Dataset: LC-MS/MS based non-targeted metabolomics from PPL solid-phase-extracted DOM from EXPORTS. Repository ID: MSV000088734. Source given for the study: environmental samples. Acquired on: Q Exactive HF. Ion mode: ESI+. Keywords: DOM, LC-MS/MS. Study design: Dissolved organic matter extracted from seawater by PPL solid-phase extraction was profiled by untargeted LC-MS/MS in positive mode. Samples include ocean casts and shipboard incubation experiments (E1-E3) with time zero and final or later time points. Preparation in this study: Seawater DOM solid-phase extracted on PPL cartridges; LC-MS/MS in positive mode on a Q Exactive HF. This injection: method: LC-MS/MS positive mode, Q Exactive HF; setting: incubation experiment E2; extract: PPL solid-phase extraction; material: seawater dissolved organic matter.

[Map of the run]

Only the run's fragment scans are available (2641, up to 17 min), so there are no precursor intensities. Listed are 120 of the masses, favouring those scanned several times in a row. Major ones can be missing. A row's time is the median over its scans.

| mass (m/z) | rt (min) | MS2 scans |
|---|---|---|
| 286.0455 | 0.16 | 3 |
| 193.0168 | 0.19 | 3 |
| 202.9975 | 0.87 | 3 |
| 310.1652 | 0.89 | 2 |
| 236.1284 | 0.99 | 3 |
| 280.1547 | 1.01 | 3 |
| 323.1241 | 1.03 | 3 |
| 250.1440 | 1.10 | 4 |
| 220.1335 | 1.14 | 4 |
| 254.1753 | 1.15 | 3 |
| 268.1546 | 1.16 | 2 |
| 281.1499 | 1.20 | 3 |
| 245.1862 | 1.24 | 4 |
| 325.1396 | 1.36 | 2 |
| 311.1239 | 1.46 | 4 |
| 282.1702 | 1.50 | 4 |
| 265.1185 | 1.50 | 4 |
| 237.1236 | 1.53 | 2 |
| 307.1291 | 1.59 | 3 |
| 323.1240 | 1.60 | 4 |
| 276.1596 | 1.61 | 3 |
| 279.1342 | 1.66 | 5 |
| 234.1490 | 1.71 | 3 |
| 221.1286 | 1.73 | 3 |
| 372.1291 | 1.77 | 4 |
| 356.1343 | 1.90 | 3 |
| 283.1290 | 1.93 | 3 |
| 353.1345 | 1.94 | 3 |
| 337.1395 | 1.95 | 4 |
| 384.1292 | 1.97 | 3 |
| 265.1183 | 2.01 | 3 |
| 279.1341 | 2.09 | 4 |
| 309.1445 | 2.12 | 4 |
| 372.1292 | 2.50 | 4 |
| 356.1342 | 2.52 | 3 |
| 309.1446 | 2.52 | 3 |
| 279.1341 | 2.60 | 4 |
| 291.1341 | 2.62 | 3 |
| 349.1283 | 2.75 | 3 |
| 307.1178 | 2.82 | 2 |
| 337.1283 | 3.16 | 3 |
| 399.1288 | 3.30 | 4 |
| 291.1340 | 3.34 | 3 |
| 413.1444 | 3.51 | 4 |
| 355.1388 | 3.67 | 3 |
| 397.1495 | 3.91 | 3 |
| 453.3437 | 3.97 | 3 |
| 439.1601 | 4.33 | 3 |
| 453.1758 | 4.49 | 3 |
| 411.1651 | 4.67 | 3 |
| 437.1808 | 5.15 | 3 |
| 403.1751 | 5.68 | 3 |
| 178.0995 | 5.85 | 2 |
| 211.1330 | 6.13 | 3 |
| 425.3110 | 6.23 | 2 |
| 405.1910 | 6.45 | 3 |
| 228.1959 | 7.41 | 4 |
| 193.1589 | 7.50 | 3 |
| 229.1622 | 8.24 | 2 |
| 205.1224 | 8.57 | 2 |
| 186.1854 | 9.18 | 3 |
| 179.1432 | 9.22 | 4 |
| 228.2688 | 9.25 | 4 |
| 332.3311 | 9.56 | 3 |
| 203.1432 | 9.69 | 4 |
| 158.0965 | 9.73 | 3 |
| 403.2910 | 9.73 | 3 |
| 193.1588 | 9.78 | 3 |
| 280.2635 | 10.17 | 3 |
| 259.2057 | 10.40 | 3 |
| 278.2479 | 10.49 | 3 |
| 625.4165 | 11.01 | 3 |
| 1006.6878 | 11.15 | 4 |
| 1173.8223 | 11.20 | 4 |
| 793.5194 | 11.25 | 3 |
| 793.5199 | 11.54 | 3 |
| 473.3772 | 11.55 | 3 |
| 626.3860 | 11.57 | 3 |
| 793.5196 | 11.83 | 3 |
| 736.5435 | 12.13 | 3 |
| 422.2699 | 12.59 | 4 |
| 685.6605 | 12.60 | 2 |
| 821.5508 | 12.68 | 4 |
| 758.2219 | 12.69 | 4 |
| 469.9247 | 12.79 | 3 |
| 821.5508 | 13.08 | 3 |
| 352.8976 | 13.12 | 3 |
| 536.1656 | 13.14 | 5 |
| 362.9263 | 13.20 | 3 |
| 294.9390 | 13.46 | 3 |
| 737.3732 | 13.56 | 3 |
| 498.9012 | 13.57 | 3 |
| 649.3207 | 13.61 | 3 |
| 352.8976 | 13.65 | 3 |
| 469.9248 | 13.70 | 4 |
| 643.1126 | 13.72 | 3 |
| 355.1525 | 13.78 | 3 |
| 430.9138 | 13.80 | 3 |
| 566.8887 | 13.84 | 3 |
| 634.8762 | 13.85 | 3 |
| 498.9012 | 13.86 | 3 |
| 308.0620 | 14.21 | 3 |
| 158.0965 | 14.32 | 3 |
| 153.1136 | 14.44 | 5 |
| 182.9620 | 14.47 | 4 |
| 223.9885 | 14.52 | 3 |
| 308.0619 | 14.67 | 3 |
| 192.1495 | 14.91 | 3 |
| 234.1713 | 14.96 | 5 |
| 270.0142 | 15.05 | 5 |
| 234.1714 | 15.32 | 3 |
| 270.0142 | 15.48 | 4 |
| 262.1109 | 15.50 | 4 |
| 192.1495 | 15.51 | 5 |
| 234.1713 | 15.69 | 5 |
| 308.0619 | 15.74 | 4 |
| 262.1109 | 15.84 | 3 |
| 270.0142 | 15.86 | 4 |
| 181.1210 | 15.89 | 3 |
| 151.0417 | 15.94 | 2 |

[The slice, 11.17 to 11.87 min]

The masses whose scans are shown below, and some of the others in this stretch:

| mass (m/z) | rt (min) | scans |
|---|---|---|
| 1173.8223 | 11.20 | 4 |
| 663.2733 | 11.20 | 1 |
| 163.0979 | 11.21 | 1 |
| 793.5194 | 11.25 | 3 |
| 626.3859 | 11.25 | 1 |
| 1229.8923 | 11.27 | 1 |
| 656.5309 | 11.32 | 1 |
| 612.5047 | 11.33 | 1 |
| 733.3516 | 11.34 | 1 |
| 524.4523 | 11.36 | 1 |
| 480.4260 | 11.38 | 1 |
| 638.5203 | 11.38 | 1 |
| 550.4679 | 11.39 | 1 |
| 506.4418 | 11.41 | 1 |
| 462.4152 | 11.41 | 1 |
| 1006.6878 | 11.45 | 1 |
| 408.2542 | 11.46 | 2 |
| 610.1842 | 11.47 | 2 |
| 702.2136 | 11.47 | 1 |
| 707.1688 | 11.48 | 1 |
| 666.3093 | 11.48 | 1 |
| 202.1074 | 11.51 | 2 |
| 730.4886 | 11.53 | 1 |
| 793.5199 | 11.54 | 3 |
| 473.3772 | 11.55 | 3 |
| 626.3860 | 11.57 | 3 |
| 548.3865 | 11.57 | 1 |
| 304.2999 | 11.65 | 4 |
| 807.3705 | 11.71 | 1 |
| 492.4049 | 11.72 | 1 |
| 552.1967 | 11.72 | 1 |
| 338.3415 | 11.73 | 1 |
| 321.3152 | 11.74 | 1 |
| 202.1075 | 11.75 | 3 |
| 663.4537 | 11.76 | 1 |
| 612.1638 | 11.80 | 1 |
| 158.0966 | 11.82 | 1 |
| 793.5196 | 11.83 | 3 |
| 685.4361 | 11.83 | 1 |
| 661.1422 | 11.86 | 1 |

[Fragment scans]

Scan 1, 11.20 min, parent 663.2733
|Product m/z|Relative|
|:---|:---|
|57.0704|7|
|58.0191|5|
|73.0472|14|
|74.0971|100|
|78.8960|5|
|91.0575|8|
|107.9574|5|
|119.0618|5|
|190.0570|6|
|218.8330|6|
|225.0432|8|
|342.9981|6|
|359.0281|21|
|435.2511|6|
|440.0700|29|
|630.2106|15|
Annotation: Low-mass fragments fit 74.0971 C4H12N+, 57.0704 C4H9+. Formula: undetermined. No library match.

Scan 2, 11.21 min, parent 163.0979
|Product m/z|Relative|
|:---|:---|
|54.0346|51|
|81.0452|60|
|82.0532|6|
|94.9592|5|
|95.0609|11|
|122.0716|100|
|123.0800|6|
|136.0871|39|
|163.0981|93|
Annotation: Ion formula C8H11N4+; adduct and structure open. Estimated probability 1.00.
Assigned peaks: 54.0346: C3H4N+ (C5H7N3 lost); 81.0452: C4H5N2+ (C4H6N2 lost); 95.0609: C5H7N2+ (C3H4N2 lost); 122.0716: C6H8N3+ (C2H3N lost); 136.0871: C7H10N3+ (HCN lost); 163.0981: C8H11N4+ (precursor)

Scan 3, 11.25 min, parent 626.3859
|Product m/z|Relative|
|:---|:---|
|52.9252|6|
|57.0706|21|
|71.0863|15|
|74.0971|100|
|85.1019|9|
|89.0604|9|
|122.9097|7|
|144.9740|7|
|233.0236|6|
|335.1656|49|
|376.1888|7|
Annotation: Low-mass fragments fit 89.0604 C4H9O2+, 85.1019 C6H13+, 74.0971 C4H12N+. Formula: undetermined. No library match.

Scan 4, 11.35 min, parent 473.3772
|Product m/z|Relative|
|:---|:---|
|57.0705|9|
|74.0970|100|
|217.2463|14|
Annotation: Low-mass fragments fit 74.0970 C4H12N+, 57.0705 C4H9+. Tentative formulas, best first: C26H53N2O3S+, score 0.27. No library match.

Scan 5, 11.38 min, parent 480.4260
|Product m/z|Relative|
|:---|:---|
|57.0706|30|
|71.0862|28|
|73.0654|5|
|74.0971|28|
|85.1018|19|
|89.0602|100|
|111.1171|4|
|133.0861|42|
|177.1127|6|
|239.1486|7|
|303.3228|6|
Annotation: Ion formula C26H58NO6+; adduct and structure open. Estimated probability 0.98. Class: Organooxygen compounds.
Assigned peaks: 57.0706: C4H9+; 71.0862: C5H11+; 73.0654: C4H9O+; 85.1018: C6H13+; 111.1171: C8H15+

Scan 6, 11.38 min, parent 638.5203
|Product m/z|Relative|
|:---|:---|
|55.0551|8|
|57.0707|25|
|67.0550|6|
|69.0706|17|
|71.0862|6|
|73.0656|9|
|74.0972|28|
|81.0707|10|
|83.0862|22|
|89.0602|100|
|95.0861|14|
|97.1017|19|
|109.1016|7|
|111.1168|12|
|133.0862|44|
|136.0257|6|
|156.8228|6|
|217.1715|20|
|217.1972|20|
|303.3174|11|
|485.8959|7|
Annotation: Ion formula C34H72NO9+; adduct and structure open. Estimated probability 0.97.
Assigned peaks: 55.0551: C4H7+; 57.0707: C4H9+; 67.0550: C5H7+; 69.0706: C5H9+; 71.0862: C5H11+; 73.0656: C4H9O+; 81.0707: C6H9+; 83.0862: C6H11+; 95.0861: C7H11+; 97.1017: C7H13+; 109.1016: C8H13+; 111.1168: C8H15+

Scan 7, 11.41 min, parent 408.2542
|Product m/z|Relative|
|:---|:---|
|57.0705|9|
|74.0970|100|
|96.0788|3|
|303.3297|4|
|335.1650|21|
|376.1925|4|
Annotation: Low-mass fragments fit 74.0970 C4H12N+, 57.0705 C4H9+. Tentative formulas, best first: C26H34NO3+, score 0.43. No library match.

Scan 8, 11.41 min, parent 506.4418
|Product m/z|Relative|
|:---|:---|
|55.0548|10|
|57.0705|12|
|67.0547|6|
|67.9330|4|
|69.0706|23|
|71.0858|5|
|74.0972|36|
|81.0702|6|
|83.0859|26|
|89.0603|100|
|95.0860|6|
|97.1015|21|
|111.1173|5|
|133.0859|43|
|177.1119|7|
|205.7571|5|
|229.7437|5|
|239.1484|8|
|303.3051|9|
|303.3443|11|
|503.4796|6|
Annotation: Ion formula C28H60NO6+; adduct and structure open. Estimated probability 1.00.
Assigned peaks: 55.0548: C4H7+; 57.0705: C4H9+; 67.0547: C5H7+; 69.0706: C5H9+; 71.0858: C5H11+; 81.0702: C6H9+; 83.0859: C6H11+; 95.0860: C7H11+; 97.1015: C7H13+; 111.1173: C8H15+

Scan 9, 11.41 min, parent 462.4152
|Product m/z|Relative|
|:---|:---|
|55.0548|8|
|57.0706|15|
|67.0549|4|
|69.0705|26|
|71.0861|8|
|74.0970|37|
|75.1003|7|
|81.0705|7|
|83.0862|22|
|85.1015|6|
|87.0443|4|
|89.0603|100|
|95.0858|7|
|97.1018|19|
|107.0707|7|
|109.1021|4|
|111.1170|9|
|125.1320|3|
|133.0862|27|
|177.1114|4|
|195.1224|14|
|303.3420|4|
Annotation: Ion formula C26H56NO5+; adduct and structure open. Estimated probability 0.95. Class: Organooxygen compounds.
Assigned peaks: 55.0548: C4H7+; 57.0706: C4H9+; 67.0549: C5H7+; 69.0705: C5H9+; 71.0861: C5H11+; 81.0705: C6H9+; 83.0862: C6H11+; 85.1015: C6H13+; 95.0858: C7H11+; 97.1018: C7H13+; 107.0707: C4H11O3+; 111.1170: C8H15+; 195.1224: C8H19O5+

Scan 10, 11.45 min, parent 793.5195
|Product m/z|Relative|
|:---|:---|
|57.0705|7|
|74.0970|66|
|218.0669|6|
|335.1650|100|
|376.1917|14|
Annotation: Low-mass fragments fit 74.0970 C4H12N+, 57.0705 C4H9+. Formula: undetermined. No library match.

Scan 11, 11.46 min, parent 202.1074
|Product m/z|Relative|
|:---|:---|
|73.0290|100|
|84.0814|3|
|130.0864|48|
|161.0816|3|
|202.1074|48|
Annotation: Ion formula C9H16NO4+; adduct and structure open. Estimated probability 0.99. Class: Carboxylic acids and derivatives.
Assigned peaks: 73.0290: C3H5O2+ (C6H11NO2 lost); 130.0864: C6H12NO2+ (C3H4O2 lost); 202.1074: C9H16NO4+ (precursor)

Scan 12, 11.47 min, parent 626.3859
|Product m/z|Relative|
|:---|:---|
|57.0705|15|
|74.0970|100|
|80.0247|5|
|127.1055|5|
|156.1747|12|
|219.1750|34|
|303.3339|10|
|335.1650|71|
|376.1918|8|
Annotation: Low-mass fragments fit 80.0247 C3H2N3+, 74.0970 C4H12N+, 57.0705 C4H9+. Tentative formulas, best first: C40H52NO5+, score 0.10. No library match.

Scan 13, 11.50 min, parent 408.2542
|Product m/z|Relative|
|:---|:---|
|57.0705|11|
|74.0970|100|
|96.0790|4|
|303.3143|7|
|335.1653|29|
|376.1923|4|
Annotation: Tentative formulas, best first: C26H34NO3+, score 0.56. If right, neutral C26H33NO3, [M+H]+. Assuming C26H34NO3+: assigned product ions: 335.1653 C22H23O3+, 74.0970 C4H12N+, 57.0705 C4H9+. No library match.

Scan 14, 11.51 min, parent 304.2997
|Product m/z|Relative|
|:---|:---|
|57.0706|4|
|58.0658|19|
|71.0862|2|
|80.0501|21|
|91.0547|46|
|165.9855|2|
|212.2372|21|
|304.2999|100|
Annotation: Tentatively Benzododecinium, CCCCCCCCCCCC[N+](C)(C)Cc1ccccc1 or a related isomer (C21H38N, [M]+). Estimated probability 0.70.
Assigned peaks: 57.0706: C4H9+; 58.0658: C3H8N+; 71.0862: C5H11+; 80.0501: C5H6N+; 91.0547: C7H7+; 212.2372: C14H30N+ (C7H8 lost); 304.2999: C21H38N+ (precursor)

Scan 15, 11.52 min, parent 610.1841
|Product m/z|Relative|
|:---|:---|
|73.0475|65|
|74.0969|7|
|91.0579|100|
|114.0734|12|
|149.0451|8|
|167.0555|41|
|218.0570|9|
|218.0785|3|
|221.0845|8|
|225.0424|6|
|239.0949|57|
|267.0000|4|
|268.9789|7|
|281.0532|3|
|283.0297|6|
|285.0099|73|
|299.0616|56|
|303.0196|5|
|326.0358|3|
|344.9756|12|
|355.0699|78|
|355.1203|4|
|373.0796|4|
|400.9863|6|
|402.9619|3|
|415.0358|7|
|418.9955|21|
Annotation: Likely siloxane background ion. Estimated probability 0.95.

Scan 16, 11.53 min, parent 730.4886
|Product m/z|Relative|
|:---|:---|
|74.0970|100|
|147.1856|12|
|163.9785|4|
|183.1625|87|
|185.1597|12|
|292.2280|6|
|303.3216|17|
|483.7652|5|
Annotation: Low-mass fragments fit 74.0970 C4H12N+. Tentative formulas, best first: C42H68NO9+, score 0.44. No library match.

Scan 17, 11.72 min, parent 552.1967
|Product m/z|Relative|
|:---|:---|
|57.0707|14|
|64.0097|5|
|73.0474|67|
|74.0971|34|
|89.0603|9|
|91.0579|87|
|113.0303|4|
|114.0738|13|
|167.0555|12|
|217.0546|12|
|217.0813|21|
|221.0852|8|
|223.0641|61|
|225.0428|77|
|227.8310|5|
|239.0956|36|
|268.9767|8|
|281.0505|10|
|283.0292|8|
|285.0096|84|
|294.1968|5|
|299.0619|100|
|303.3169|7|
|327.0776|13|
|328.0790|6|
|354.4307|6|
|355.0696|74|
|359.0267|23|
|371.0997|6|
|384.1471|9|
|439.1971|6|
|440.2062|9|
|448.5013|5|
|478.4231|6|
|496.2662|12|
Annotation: Low-mass fragments fit 89.0603 C4H9O2+, 74.0971 C4H12N+. Formula: undetermined. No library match.

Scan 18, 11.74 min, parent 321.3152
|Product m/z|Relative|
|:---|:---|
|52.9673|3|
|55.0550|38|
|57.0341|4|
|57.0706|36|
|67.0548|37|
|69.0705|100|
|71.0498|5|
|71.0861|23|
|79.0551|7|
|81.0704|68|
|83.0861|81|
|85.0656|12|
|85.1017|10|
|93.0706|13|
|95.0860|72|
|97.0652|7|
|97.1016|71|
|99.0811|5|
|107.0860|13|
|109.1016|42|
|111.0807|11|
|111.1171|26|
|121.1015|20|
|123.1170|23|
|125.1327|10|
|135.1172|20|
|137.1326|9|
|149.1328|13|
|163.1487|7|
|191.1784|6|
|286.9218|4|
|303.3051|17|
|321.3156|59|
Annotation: Ion formula C22H41O+; adduct and structure open. Estimated probability 1.00. Class: Fatty Acyls.
Assigned peaks: 55.0550: C4H7+; 57.0706: C4H9+; 67.0548: C5H7+; 69.0705: C5H9+; 71.0498: C4H7O+; 71.0861: C5H11+; 79.0551: C6H7+; 81.0704: C6H9+; 83.0861: C6H11+; 85.0656: C5H9O+; 85.1017: C6H13+; 93.0706: C7H9+; 95.0860: C7H11+; 97.0652: C6H9O+; 97.1016: C7H13+; 99.0811: C6H11O+; 107.0860: C8H11+; 109.1016: C8H13+; 111.0807: C7H11O+; 111.1171: C8H15+; 121.1015: C9H13+; 123.1170: C9H15+ (C13H26O lost); 125.1327: C9H17+ (C13H24O lost); 135.1172: C10H15+ (C12H26O lost); 137.1326: C10H17+ (C12H24O lost); 149.1328: C11H17+ (C11H24O lost); 163.1487: C12H19+ (C10H22O lost); 303.3051: C22H39+ (H2O lost); 321.3156: C22H41O+ (precursor)

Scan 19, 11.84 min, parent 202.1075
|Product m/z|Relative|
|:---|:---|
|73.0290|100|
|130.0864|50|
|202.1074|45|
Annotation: Ion formula C9H16NO4+; adduct and structure open. Estimated probability 0.99. Class: Carboxylic acids and derivatives.
Assigned peaks: 73.0290: C3H5O2+ (C6H11NO2 lost); 130.0864: C6H12NO2+ (C3H4O2 lost); 202.1074: C9H16NO4+ (precursor)

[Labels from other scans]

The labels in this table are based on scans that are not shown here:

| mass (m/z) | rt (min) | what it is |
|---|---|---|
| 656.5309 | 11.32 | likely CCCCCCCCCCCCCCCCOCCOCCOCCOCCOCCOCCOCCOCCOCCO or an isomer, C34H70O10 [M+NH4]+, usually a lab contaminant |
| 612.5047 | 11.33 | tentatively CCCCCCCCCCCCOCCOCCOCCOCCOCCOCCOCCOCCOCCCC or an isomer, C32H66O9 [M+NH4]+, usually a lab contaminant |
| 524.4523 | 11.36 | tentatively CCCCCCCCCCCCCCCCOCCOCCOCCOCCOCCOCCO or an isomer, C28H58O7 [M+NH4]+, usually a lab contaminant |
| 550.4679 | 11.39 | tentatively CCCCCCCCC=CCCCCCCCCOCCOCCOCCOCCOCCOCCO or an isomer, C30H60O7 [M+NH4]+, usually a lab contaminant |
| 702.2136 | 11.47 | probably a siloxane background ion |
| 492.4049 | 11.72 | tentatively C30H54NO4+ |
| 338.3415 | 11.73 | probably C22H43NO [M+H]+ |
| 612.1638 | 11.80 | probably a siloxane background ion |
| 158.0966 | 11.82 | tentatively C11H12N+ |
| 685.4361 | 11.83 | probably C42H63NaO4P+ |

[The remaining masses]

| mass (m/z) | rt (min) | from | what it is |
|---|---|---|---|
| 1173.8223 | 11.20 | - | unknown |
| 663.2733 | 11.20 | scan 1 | unknown |
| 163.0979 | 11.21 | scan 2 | C8H11N4+ |
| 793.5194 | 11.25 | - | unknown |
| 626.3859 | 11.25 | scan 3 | unknown |
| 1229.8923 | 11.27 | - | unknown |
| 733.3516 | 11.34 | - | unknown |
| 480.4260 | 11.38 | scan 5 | C26H58NO6+ |
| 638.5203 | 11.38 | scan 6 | C34H72NO9+ |
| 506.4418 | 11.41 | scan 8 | C28H60NO6+ |
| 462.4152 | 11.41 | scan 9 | C26H56NO5+ |
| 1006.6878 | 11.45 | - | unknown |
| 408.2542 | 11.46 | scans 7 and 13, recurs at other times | unknown (perhaps background, or a peak's tail) |
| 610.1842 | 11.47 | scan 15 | probably a siloxane background ion |
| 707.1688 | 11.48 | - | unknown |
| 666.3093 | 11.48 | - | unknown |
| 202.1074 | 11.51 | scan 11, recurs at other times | C9H16NO4+ (perhaps background, or a peak's tail) |
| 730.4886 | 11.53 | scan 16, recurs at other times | unknown (perhaps background, or a peak's tail) |
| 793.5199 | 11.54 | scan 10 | unknown |
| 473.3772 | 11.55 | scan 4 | unknown |
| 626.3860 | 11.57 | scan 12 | unknown |
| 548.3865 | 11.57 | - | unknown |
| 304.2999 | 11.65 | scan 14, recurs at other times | tentatively Benzododecinium or an isomer, C21H38N [M]+, usually a lab contaminant (perhaps background, or a peak's tail) |
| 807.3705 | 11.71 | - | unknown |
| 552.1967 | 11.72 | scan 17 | unknown |
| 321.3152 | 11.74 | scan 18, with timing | probably [M+H-NH3]+ of the molecule that gives 338.3415 (C22H43NO) |
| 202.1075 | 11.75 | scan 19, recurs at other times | C9H16NO4+ (perhaps background, or a peak's tail) |
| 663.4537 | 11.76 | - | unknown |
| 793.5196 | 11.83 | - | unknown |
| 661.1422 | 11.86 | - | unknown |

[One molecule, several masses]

- At 11.73 min, 2 masses probably come from one molecule, C22H43NO: 338.3415 [M+H]+ and 321.3152 [M+H-NH3]+.